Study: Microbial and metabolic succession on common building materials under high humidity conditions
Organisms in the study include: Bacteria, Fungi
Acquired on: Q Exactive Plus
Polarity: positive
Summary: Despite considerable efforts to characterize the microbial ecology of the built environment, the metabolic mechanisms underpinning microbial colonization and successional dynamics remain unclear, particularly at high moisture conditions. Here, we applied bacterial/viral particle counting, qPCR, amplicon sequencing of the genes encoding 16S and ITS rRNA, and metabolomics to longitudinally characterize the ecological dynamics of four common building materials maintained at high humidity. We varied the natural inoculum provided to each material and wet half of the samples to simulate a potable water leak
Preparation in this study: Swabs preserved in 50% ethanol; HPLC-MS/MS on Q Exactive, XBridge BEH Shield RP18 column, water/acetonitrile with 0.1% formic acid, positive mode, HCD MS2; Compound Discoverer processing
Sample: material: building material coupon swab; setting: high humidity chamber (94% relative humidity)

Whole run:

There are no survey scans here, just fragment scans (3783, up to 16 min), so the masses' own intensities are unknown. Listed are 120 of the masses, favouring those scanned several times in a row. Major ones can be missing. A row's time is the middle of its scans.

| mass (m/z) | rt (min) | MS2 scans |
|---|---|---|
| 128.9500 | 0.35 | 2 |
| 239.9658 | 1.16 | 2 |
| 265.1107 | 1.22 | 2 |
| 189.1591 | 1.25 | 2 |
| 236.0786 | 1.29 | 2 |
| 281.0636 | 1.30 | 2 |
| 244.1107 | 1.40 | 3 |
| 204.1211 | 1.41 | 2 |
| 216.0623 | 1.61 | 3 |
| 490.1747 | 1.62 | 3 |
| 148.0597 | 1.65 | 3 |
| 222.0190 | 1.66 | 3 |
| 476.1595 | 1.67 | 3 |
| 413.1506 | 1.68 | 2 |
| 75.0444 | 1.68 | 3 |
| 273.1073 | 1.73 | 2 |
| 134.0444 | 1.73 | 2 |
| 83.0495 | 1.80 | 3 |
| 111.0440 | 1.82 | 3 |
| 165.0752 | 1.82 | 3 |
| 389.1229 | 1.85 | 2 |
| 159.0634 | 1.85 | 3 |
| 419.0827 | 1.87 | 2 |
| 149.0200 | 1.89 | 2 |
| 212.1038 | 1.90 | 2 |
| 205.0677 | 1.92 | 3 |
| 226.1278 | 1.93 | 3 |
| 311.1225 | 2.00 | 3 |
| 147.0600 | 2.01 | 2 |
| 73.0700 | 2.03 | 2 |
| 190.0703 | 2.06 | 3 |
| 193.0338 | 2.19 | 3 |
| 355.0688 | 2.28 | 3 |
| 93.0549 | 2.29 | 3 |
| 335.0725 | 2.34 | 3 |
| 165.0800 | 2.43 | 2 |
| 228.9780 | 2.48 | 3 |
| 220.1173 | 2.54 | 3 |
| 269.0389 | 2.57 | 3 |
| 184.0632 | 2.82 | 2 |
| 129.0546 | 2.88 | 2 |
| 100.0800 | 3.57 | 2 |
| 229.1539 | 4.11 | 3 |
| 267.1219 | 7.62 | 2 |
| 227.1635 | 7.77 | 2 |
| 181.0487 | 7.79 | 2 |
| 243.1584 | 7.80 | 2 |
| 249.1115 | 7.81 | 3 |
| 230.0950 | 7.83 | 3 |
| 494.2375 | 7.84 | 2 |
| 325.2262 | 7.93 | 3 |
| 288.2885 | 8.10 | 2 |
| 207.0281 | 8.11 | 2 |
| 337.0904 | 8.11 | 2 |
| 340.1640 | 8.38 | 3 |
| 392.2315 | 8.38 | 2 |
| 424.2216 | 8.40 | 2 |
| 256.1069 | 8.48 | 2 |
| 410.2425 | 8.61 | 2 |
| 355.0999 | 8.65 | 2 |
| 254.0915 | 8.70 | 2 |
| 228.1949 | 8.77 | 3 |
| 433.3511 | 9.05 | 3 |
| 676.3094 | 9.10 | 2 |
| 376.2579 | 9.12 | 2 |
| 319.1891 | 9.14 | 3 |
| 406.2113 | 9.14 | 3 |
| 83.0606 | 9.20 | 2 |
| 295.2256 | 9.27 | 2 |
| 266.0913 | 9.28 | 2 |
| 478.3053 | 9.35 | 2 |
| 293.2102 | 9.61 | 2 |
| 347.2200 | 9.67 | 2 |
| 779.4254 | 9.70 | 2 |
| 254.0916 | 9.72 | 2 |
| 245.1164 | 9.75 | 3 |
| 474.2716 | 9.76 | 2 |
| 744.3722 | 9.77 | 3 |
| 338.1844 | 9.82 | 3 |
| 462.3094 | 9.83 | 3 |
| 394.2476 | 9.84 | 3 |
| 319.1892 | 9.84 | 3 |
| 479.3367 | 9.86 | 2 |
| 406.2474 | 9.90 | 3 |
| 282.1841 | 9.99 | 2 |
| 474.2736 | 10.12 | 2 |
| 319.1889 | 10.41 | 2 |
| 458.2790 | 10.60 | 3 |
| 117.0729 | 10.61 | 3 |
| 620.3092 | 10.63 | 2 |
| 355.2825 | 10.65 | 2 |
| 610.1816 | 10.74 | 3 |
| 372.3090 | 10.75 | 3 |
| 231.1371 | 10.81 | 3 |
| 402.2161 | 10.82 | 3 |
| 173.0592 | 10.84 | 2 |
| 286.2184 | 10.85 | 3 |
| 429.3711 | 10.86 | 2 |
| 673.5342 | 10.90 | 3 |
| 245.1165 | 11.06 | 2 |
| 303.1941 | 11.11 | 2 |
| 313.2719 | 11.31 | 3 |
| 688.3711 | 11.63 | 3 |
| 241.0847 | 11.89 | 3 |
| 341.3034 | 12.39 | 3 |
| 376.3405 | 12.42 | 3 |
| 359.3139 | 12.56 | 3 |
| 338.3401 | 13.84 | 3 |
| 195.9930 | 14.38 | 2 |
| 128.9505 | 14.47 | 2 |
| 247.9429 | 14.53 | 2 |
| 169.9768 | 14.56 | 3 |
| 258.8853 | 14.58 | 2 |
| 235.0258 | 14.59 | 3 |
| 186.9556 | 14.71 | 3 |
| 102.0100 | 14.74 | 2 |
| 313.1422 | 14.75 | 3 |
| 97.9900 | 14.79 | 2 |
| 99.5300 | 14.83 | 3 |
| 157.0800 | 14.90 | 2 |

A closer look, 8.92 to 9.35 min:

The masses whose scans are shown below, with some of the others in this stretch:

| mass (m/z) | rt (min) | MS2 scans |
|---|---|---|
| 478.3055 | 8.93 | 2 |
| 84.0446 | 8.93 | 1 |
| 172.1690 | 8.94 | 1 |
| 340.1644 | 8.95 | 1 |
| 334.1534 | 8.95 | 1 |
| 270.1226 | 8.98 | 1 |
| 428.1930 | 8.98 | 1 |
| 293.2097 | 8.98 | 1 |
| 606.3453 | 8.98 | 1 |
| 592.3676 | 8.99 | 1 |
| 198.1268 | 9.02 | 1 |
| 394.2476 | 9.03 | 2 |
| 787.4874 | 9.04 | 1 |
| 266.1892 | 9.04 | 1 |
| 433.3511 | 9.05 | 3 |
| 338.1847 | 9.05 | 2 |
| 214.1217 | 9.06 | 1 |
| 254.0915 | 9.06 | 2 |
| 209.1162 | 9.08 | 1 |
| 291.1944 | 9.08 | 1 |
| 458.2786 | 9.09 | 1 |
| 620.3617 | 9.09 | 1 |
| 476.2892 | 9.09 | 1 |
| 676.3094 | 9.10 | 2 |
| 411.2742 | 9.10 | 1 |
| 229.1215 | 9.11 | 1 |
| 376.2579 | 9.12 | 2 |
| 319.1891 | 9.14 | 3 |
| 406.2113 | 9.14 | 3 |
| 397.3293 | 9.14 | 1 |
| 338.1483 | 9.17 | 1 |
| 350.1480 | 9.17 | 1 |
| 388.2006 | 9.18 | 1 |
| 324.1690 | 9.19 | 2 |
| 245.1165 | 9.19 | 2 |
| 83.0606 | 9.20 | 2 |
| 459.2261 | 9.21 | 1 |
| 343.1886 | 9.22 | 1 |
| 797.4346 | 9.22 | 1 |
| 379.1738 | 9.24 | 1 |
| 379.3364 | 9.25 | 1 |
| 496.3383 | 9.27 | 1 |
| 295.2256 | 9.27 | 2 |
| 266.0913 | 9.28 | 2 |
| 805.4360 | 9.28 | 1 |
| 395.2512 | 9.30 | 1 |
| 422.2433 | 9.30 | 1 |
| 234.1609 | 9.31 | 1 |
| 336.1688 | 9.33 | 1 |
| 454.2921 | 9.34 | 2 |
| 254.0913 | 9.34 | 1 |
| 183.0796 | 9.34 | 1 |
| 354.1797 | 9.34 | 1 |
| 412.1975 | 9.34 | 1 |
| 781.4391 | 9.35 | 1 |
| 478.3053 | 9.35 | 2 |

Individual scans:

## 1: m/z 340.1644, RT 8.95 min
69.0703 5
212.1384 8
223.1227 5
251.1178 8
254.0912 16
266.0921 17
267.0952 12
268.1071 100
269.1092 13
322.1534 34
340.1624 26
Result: Best ion formula, uncertain: C19H22N3O3+. Confidence 0.83.
Peaks: m/z 340.1624 C19H22N3O3+ (precursor); m/z 322.1534 C19H20N3O2+ loss of H2O; m/z 268.1071 C15H14N3O2+ loss of C4H8O; m/z 266.0921 C15H12N3O2+ loss of C4H10O; m/z 254.0912 C14H12N3O2+ loss of C5H10O; m/z 251.1178 C16H15N2O+ loss of C3H7NO2; m/z 223.1227 C15H15N2+; m/z 69.0703 C5H9+

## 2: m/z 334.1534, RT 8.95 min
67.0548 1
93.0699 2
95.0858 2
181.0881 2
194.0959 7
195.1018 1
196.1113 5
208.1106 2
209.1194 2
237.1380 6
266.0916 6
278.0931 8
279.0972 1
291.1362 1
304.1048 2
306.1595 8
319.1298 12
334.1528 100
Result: Best ion formula, uncertain: C20H20N3O2+. Possibly formed in the source. Confidence 0.61.
Peaks: m/z 334.1528 C20H20N3O2+ (precursor); m/z 319.1298 C19H17N3O2+•; m/z 306.1595 C19H20N3O+ loss of CO; m/z 278.0931 C16H12N3O2+ loss of C4H8; m/z 266.0916 C15H12N3O2+ loss of C5H8; m/z 237.1380 C16H17N2+ loss of C4H3NO2; m/z 209.1194 C15H15N+•; m/z 196.1113 C14H14N+; m/z 194.0959 C14H12N+; m/z 181.0881 C13H11N+•; m/z 95.0858 C7H11+; m/z 93.0699 C7H9+; m/z 67.0548 C5H7+

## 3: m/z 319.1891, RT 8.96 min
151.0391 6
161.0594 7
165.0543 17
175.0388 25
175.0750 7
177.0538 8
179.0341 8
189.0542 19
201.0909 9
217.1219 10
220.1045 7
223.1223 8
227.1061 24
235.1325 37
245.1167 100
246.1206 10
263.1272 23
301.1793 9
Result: The ion is C19H27O4+. Confidence 1.00.
Peaks: m/z 301.1793 C19H25O3+ loss of H2O; m/z 263.1272 C15H19O4+ loss of C4H8; m/z 245.1167 C15H17O3+ loss of C4H10O; m/z 235.1325 C14H19O3+ loss of C5H8O; m/z 217.1219 C14H17O2+; m/z 201.0909 C13H13O2+; m/z 189.0542 C11H9O3+; m/z 179.0341 C9H7O4+; m/z 177.0538 C10H9O3+; m/z 175.0750 C11H11O2+; m/z 175.0388 C10H7O3+; m/z 165.0543 C9H9O3+; m/z 161.0594 C10H9O2+; m/z 151.0391 C8H7O3+

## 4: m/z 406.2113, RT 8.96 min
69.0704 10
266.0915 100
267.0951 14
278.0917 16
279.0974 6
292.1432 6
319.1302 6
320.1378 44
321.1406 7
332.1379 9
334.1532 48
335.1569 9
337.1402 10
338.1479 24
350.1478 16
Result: C24H28N3O3+; most likely C24H27N3O3 as [M+H]+. No structure assigned. Confidence 0.97.
Peaks: m/z 350.1478 C20H20N3O3+ loss of C4H8; m/z 338.1479 C19H20N3O3+ loss of C5H8; m/z 334.1532 C20H20N3O2+ loss of C4H8O; m/z 332.1379 C20H18N3O2+ loss of C4H10O; m/z 320.1378 C19H18N3O2+ loss of C5H10O; m/z 292.1432 C18H18N3O+; m/z 278.0917 C16H12N3O2+; m/z 266.0915 C15H12N3O2+; m/z 69.0704 C5H9+
Chance of each structure for C24H27N3O3 [M+H]+: C=CC(C)(C)c1[nH]c2ccc(CC3OC3(C)C)cc2c1C=c1[nH]c(=O)c(=C)[nH]c1=O, p=0.08; C=CC(C)(C)c1[nH]c2ccc(CC(O)C(=C)C)cc2c1C=c1[nH]c(=O)c(=C)[nH]c1=O (in silico), p=0.04; other, p=0.88

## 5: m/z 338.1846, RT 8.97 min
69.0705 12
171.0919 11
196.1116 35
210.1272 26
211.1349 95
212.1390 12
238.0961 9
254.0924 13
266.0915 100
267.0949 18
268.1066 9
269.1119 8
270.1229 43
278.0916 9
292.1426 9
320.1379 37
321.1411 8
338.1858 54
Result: C20H24N3O2+; most likely C20H23N3O2 as [M+H]+. No structure assigned. This scan alone may not settle the call. Confidence 0.75.
Peaks: m/z 338.1858 C20H24N3O2+ (precursor); m/z 292.1426 C18H18N3O+ loss of C2H6O; m/z 270.1229 C15H16N3O2+ loss of C5H8; m/z 268.1066 C15H14N3O2+ loss of C5H10; m/z 266.0915 C15H12N3O2+ loss of C5H12; m/z 254.0924 C14H12N3O2+ loss of C6H12; m/z 238.0961 C14H12N3O+; m/z 211.1349 C15H17N+•; m/z 210.1272 C15H16N+; m/z 196.1116 C14H14N+; m/z 171.0919 C11H11N2+; m/z 69.0705 C5H9+

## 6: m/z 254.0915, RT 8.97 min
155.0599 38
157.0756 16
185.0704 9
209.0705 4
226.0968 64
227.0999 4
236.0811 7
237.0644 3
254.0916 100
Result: The ion is C14H12N3O2+. Confidence 1.00.
Peaks: m/z 254.0916 C14H12N3O2+ (precursor); m/z 237.0644 C14H9N2O2+ loss of NH3; m/z 236.0811 C14H10N3O+ loss of H2O; m/z 226.0968 C13H12N3O+ loss of CO; m/z 209.0705 C13H9N2O+ loss of CH3NO; m/z 185.0704 C11H9N2O+ loss of C3H3NO; m/z 157.0756 C10H9N2+ loss of C4H3NO2; m/z 155.0599 C10H7N2+ loss of C4H5NO2

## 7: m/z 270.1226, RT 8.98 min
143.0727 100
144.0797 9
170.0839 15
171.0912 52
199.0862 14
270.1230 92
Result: C15H16N3O2+; most likely C15H15N3O2 as [M+H]+. No structure assigned. Confidence 0.97.
Peaks: m/z 270.1230 C15H16N3O2+ (precursor); m/z 199.0862 C12H11N2O+ loss of C3H5NO; m/z 171.0912 C11H11N2+ loss of C4H5NO2; m/z 170.0839 C11H10N2+•; m/z 144.0797 C10H10N+; m/z 143.0727 C10H9N+•
Chance of each structure for C15H15N3O2 [M+H]+: CC1NC(=O)C2Cc3c([nH]c4ccccc34)CN2C1=O, p=0.25; other, p=0.75

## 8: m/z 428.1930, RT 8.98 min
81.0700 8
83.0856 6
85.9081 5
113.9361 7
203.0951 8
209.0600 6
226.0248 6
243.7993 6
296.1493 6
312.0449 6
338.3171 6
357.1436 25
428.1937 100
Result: C24H27N3NaO3+; most likely C24H27N3O3 as [M+Na]+. No structure assigned. This ion alone may not settle the call. Confidence 0.92.
Peaks: m/z 428.1937 C24H27N3NaO3+ (precursor); m/z 357.1436 C20H20N3NaO2+•; m/z 296.1493 C16H21N2NaO2+•; m/z 209.0600 C14H9O2+; m/z 83.0856 C6H11+; m/z 81.0700 C6H9+

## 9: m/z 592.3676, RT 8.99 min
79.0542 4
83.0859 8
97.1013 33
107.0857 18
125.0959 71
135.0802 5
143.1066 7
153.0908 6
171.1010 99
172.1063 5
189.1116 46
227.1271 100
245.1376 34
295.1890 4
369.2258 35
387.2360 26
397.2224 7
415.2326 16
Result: C29H54NO11+; most likely C29H50O11 as [M+NH4]+. No structure assigned. Confidence 0.97.
Peaks: m/z 415.2326 C21H35O8+; m/z 387.2360 C20H35O7+; m/z 369.2258 C20H33O6+; m/z 295.1890 C17H27O4+; m/z 245.1376 C12H21O5+; m/z 227.1271 C12H19O4+; m/z 189.1116 C9H17O4+; m/z 171.1010 C9H15O3+; m/z 153.0908 C9H13O2+; m/z 143.1066 C8H15O2+; m/z 135.0802 C9H11O+; m/z 125.0959 C8H13O+; m/z 107.0857 C8H11+; m/z 97.1013 C7H13+; m/z 83.0859 C6H11+; m/z 79.0542 C6H7+

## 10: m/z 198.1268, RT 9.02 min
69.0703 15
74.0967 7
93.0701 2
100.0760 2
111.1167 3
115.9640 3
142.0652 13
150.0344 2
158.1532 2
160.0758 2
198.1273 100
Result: Best ion formula, uncertain: C14H16N+. Confidence 0.79.
Peaks: m/z 198.1273 C14H16N+ (precursor); m/z 142.0652 C10H8N+ loss of C4H8; m/z 93.0701 C7H9+; m/z 69.0703 C5H9+

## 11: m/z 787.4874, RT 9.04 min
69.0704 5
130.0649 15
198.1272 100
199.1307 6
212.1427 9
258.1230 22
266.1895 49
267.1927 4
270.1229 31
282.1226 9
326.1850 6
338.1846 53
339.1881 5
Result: C48H63N6O4+; most likely C24H31N3O2 as [2M+H]+. No structure assigned. This ion alone may not settle the call. Confidence 0.84.
Peaks: m/z 326.1850 C19H24N3O2+; m/z 282.1226 C16H16N3O2+; m/z 270.1229 C15H16N3O2+; m/z 266.1895 C19H24N+; m/z 258.1230 C14H16N3O2+; m/z 212.1427 C15H18N+; m/z 198.1272 C14H16N+; m/z 130.0649 C9H8N+; m/z 69.0704 C5H9+

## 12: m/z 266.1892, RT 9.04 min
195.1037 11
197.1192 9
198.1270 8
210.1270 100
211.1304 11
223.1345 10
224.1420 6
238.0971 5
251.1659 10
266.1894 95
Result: The ion is C19H24N+. Confidence 0.99.
Peaks: m/z 266.1894 C19H24N+ (precursor); m/z 251.1659 C18H21N+•; m/z 224.1420 C16H18N+ loss of C3H6; m/z 210.1270 C15H16N+ loss of C4H8; m/z 198.1270 C14H16N+ loss of C5H8; m/z 195.1037 C14H13N+•

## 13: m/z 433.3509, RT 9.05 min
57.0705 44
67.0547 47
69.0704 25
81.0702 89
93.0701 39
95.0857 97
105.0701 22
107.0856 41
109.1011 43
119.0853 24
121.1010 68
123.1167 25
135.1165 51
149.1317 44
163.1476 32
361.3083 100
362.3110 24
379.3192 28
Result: C24H49O6+; most likely C24H48O6 as [M+H]+. No structure assigned. Confidence 0.76.
Peaks: m/z 379.3192 C24H43O3+ loss of 3 H2O; m/z 361.3083 C24H41O2+; m/z 163.1476 C12H19+; m/z 149.1317 C11H17+; m/z 135.1165 C10H15+; m/z 123.1167 C9H15+; m/z 121.1010 C9H13+; m/z 119.0853 C9H11+; m/z 109.1011 C8H13+; m/z 107.0856 C8H11+; m/z 105.0701 C8H9+; m/z 95.0857 C7H11+; m/z 93.0701 C7H9+; m/z 81.0702 C6H9+; m/z 69.0704 C5H9+; m/z 67.0547 C5H7+; m/z 57.0705 C4H9+
Chance of each structure for C24H48O6 [M+H]+: CCCCCCCC(O)C(O)CCC(O)C(O)CCCCCCCCCCC(=O)O (in silico), p=0.06; Tetrasclerol F, CCCCCCCCCC(O)C(O)CCC(O)C(O)CCCCCCCCC(=O)O, p=0.04; other, p=0.90

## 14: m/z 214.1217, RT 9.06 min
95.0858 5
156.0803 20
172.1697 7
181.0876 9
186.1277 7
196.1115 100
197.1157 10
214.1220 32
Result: C14H16NO+; most likely C14H15NO as [M+H]+. No structure assigned. Confidence 0.90.
Peaks: m/z 214.1220 C14H16NO+ (precursor); m/z 196.1115 C14H14N+ loss of H2O; m/z 186.1277 C13H16N+ loss of CO; m/z 156.0803 C11H10N+ loss of C3H6O; m/z 95.0858 C7H11+
Chance of each structure for C14H15NO [M+H]+: [6-[(1E)-3-methylbuta-1,3-dienyl]-1H-indol-3-yl]methanol, C=C(C)C=Cc1ccc2c(CO)c[nH]c2c1, p=0.10; other, p=0.90

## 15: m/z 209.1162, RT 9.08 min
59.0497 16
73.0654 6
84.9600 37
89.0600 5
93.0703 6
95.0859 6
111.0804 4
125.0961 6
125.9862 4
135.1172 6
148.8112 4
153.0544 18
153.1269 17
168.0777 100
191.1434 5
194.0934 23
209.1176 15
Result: C12H17O3+; most likely C12H16O3 as [M+H]+. No structure assigned. Confidence 0.96. Class: Phenol ethers.
Peaks: m/z 209.1176 C12H17O3+ (precursor); m/z 194.0934 C11H14O3+•; m/z 168.0777 C9H12O3+•; m/z 153.1269 C10H17O+ loss of C2O2; m/z 153.0544 C8H9O3+ loss of C4H8; m/z 135.1172 C10H15+ loss of C2H2O3; m/z 125.0961 C8H13O+ loss of C4H4O2; m/z 111.0804 C7H11O+ loss of C5H6O2; m/z 95.0859 C7H11+; m/z 93.0703 C7H9+; m/z 73.0654 C4H9O+; m/z 59.0497 C3H7O+
Chance of each structure for C12H16O3 [M+H]+: Elemicin, C=CCc1cc(OC)c(OC)c(OC)c1, p=0.50; gamma-Asarone, C=CCc1cc(OC)c(OC)cc1OC, p=0.22; other, p=0.28

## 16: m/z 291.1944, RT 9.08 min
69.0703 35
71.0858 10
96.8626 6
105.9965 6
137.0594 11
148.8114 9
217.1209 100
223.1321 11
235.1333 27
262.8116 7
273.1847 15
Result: The ion is C18H27O3+. Confidence 1.00.
Peaks: m/z 273.1847 C18H25O2+ loss of H2O; m/z 235.1333 C14H19O3+ loss of C4H8; m/z 223.1321 C13H19O3+ loss of C5H8; m/z 217.1209 C14H17O2+ loss of C4H10O; m/z 137.0594 C8H9O2+; m/z 71.0858 C5H11+; m/z 69.0703 C5H9+

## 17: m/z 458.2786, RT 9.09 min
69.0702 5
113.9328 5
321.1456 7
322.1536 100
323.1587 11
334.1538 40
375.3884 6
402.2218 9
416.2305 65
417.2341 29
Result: Best ion formula, uncertain: C29H36N3O2+. Confidence 0.68.
Peaks: m/z 334.1538 C20H20N3O2+; m/z 322.1536 C19H20N3O2+; m/z 69.0702 C5H9+
Chance of each structure for C29H35N3O2 [M+H]+: C=CC(C)(C)c1[nH]c2c(CC=C(C)C)cc(CC=C(C)C)cc2c1C=c1nc(O)c(=C)[nH]c1=O, p=0.46; C=CC(C)(C)c1[nH]c2ccc(CC=C(C)C)c(CC=C(C)C)c2c1C=c1nc(O)c(=C)[nH]c1=O, p=0.10; other, p=0.44

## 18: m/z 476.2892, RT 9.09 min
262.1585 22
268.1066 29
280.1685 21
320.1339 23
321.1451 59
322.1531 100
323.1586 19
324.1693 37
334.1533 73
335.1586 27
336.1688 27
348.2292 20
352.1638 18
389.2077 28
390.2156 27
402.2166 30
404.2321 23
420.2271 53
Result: C29H38N3O3+; most likely C29H37N3O3 as [M+H]+. No structure assigned. Confidence 0.97.
Peaks: m/z 420.2271 C25H30N3O3+ loss of C4H8; m/z 404.2321 C25H30N3O2+ loss of C4H8O; m/z 402.2166 C25H28N3O2+ loss of C4H10O; m/z 390.2156 C24H28N3O2+ loss of C5H10O; m/z 389.2077 C24H27N3O2+•; m/z 352.1638 C20H22N3O3+; m/z 348.2292 C19H30N3O3+; m/z 336.1688 C20H22N3O2+; m/z 334.1533 C20H20N3O2+; m/z 324.1693 C19H22N3O2+; m/z 322.1531 C19H20N3O2+; m/z 280.1685 C19H22NO+; m/z 268.1066 C15H14N3O2+; m/z 262.1585 C19H20N+

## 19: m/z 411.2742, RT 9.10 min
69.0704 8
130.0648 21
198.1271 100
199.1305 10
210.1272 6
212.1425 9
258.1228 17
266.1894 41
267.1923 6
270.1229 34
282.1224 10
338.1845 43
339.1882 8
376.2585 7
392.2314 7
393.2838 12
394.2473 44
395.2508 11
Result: Appears at about the same time as scan 11, and the two masses fit one molecule, C24H31N3O2, as [2M+H]+ there and [M+NH4]+ here. That would make the ion C24H35N4O2+.
Peaks: m/z 394.2473 C24H32N3O2+ loss of NH3; m/z 338.1845 C20H24N3O2+ loss of C4H11N; m/z 282.1224 C16H16N3O2+; m/z 270.1229 C15H16N3O2+; m/z 266.1894 C19H24N+; m/z 258.1228 C14H16N3O2+; m/z 212.1425 C15H18N+; m/z 210.1272 C15H16N+; m/z 198.1271 C14H16N+; m/z 130.0648 C9H8N+; m/z 69.0704 C5H9+

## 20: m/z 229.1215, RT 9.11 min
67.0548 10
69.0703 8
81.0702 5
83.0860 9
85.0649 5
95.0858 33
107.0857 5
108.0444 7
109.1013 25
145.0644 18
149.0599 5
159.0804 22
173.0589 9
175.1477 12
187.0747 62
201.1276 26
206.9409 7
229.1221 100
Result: The ion is C15H17O2+. Confidence 1.00.
Peaks: m/z 229.1221 C15H17O2+ (precursor); m/z 201.1276 C14H17O+ loss of CO; m/z 187.0747 C12H11O2+ loss of C3H6; m/z 173.0589 C11H9O2+ loss of C4H8; m/z 159.0804 C11H11O+ loss of C4H6O; m/z 149.0599 C9H9O2+ loss of C6H8; m/z 145.0644 C10H9O+ loss of C5H8O; m/z 109.1013 C8H13+; m/z 107.0857 C8H11+; m/z 95.0858 C7H11+; m/z 85.0649 C5H9O+; m/z 83.0860 C6H11+; m/z 81.0702 C6H9+; m/z 69.0703 C5H9+; m/z 67.0548 C5H7+

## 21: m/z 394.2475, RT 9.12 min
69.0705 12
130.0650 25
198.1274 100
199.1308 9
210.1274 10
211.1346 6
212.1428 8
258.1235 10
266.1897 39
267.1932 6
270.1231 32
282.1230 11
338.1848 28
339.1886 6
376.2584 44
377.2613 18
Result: Comes out with scan 11, and the two masses fit one molecule, C24H31N3O2, as [2M+H]+ there and [M+H]+ here. So this ion is probably C24H32N3O2+.
Peaks: m/z 338.1848 C20H24N3O2+ loss of C4H8; m/z 282.1230 C16H16N3O2+; m/z 270.1231 C15H16N3O2+; m/z 266.1897 C19H24N+; m/z 258.1235 C14H16N3O2+; m/z 212.1428 C15H18N+; m/z 210.1274 C15H16N+; m/z 198.1274 C14H16N+; m/z 130.0650 C9H8N+; m/z 69.0705 C5H9+
Chance of each structure for C24H31N3O2 [M+H]+: tardioxopiperazine A, C=CC(C)(C)c1[nH]c2ccc(CC=C(C)C)cc2c1CC1N=C(O)C(C)N=C1O, p=0.24; C=CC(C)(C)c1[nH]c2c(CC=C(C)C)cccc2c1CC1NC(=O)C(C)NC1=O, p=0.20; CC(C)=CCC12CC3C(=O)NC(C)C(=O)N3C1(CC=C(C)C)Nc1ccccc12, p=0.05; CC(C)=CCN1c2ccccc2C2(CC=C(C)C)CC3C(=O)NC(C)C(=O)N3C12, p=0.04; other, p=0.47

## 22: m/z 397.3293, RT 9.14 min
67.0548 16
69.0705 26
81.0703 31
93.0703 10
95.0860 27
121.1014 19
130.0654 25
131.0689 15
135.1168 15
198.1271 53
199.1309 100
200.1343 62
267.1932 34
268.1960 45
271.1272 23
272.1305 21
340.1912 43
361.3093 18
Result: Best ion formula, uncertain: C24H45O4+.

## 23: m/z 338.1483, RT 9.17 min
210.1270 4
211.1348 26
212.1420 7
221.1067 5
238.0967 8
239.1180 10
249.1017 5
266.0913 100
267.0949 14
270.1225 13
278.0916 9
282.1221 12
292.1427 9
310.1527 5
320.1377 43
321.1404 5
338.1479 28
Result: The ion is C19H20N3O3+. Possibly formed in the source. Confidence 1.00.
Peaks: m/z 338.1479 C19H20N3O3+ (precursor); m/z 320.1377 C19H18N3O2+ loss of H2O; m/z 292.1427 C18H18N3O+ loss of CH2O2; m/z 282.1221 C16H16N3O2+ loss of C3H4O; m/z 278.0916 C16H12N3O2+ loss of C3H8O; m/z 270.1225 C15H16N3O2+ loss of C4H4O; m/z 266.0913 C15H12N3O2+ loss of C4H8O; m/z 249.1017 C16H13N2O+ loss of C3H7NO2; m/z 239.1180 C15H15N2O+ loss of C4H5NO2; m/z 238.0967 C14H12N3O+; m/z 221.1067 C15H13N2+; m/z 211.1348 C15H17N+•; m/z 210.1270 C15H16N+

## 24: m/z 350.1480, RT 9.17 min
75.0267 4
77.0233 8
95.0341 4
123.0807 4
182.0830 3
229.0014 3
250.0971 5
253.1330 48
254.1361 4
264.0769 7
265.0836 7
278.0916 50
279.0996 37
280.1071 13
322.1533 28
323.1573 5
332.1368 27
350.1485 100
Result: Neutral losses: CO to 322.1533. Small ions: 123.0807 C8H11O+, 77.0233 C2H5O3+.

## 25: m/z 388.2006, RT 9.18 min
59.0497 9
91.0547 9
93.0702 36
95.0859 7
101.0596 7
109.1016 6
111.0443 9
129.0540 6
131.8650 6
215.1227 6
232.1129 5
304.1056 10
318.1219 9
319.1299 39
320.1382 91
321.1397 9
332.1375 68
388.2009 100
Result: This mass peaks at the same time as that of scan 4, and the two masses fit one molecule, C24H27N3O3, as [M+H]+ there and [M+H-H2O]+ here. The ion is then C24H26N3O2+.
Peaks: m/z 388.2009 C24H26N3O2+ (precursor); m/z 332.1375 C20H18N3O2+ loss of C4H8; m/z 320.1382 C19H18N3O2+ loss of C5H8; m/z 319.1299 C19H17N3O2+•; m/z 318.1219 C19H16N3O2+ loss of C5H10; m/z 232.1129 C17H14N+; m/z 111.0443 C6H7O2+; m/z 109.1016 C8H13+; m/z 101.0596 C5H9O2+; m/z 95.0859 C7H11+; m/z 93.0702 C7H9+; m/z 91.0547 C7H7+; m/z 59.0497 C3H7O+

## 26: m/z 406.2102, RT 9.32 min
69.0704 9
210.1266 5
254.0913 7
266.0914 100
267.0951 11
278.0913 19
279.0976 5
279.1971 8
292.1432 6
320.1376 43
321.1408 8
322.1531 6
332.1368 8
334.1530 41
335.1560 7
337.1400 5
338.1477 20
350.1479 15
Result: C24H28N3O3+; most likely C24H27N3O3 as [M+H]+. No structure assigned. Confidence 0.98.
Peaks: m/z 350.1479 C20H20N3O3+ loss of C4H8; m/z 334.1530 C20H20N3O2+ loss of C4H8O; m/z 322.1531 C19H20N3O2+ loss of C5H8O; m/z 320.1376 C19H18N3O2+ loss of C5H10O; m/z 292.1432 C18H18N3O+; m/z 278.0913 C16H12N3O2+; m/z 266.0914 C15H12N3O2+; m/z 254.0913 C14H12N3O2+; m/z 210.1266 C15H16N+; m/z 69.0704 C5H9+
Chance of each structure for C24H27N3O3 [M+H]+: C=CC(C)(C)c1[nH]c2ccc(CC3OC3(C)C)cc2c1C=c1[nH]c(=O)c(=C)[nH]c1=O, p=0.08; C=CC(C)(C)c1[nH]c2ccc(CC(O)C(=C)C)cc2c1C=c1[nH]c(=O)c(=C)[nH]c1=O (in silico), p=0.04; other, p=0.88

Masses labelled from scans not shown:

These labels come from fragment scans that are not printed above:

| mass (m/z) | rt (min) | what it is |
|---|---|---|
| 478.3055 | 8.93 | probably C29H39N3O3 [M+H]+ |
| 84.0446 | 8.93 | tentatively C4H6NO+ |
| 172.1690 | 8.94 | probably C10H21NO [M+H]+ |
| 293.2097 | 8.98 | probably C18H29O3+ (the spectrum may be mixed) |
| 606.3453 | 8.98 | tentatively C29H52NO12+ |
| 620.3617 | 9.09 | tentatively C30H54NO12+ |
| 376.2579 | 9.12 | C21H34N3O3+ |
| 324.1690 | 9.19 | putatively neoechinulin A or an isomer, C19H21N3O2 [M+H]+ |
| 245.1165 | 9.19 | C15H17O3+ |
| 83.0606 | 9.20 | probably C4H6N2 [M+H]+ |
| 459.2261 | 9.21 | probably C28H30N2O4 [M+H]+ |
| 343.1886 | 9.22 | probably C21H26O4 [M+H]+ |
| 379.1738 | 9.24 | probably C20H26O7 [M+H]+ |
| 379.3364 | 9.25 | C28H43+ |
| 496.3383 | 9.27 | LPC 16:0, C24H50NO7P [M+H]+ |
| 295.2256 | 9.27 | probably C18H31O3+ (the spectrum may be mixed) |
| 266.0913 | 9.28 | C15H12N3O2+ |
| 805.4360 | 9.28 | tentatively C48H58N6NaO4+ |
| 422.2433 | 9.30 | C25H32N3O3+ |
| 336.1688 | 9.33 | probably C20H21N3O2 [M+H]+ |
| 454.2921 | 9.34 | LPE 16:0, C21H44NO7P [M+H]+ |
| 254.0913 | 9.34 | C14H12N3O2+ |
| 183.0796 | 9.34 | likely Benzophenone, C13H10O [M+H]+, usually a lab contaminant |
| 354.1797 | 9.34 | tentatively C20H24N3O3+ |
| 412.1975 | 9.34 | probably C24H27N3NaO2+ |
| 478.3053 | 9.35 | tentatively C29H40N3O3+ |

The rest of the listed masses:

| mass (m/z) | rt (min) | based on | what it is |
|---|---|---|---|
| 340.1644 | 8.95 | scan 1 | tentatively C19H22N3O3+ |
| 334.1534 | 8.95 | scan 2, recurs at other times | tentatively C20H20N3O2+ (perhaps background, or a peak's tail) |
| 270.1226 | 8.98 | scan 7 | probably C15H15N3O2 [M+H]+ |
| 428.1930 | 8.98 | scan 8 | probably C24H27N3O3 [M+Na]+ |
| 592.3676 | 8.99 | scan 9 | probably C29H50O11 [M+NH4]+ |
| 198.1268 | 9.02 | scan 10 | tentatively C14H16N+ |
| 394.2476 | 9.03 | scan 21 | probably C24H31N3O2 [M+H]+ |
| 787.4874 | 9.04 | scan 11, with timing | probably [2M+H]+ of the molecule that gives 394.2476 (C24H31N3O2) |
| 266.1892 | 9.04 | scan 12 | C19H24N+ |
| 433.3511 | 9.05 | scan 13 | probably C24H48O6 [M+H]+ |
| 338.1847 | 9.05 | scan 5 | probably C20H23N3O2 [M+H]+ |
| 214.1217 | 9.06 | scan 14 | probably C14H15NO [M+H]+ |
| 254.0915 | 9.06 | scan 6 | C14H12N3O2+ |
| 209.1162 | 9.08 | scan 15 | probably C12H16O3 [M+H]+ |
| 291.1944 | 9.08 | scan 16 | C18H27O3+ |
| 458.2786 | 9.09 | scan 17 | tentatively C29H36N3O2+ |
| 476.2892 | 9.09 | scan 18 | probably C29H37N3O3 [M+H]+ |
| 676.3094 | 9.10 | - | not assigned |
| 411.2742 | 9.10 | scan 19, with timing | probably [M+NH4]+ of the molecule that gives 394.2476 (C24H31N3O2) |
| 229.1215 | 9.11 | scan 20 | C15H17O2+ |
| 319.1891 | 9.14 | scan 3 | C19H27O4+ |
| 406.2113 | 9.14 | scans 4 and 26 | probably C24H27N3O3 [M+H]+ |
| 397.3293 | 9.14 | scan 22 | tentatively C24H45O4+ |
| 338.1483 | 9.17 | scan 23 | C19H20N3O3+ |
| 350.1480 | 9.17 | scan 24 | not assigned |
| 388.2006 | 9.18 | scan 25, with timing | probably [M+H-H2O]+ of the molecule that gives 406.2113 (C24H27N3O3) |
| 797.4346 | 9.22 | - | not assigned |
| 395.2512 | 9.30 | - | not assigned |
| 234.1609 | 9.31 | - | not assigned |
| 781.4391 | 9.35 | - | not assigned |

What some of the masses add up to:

- At 9.03 min, 3 masses probably come from one molecule, C24H31N3O2: 394.2476 [M+H]+, 411.2742 [M+NH4]+ and 787.4874 [2M+H]+.
- At 9.14 min, 2 masses probably come from one molecule, C24H27N3O3: 406.2113 [M+H]+ and 388.2006 [M+H-H2O]+.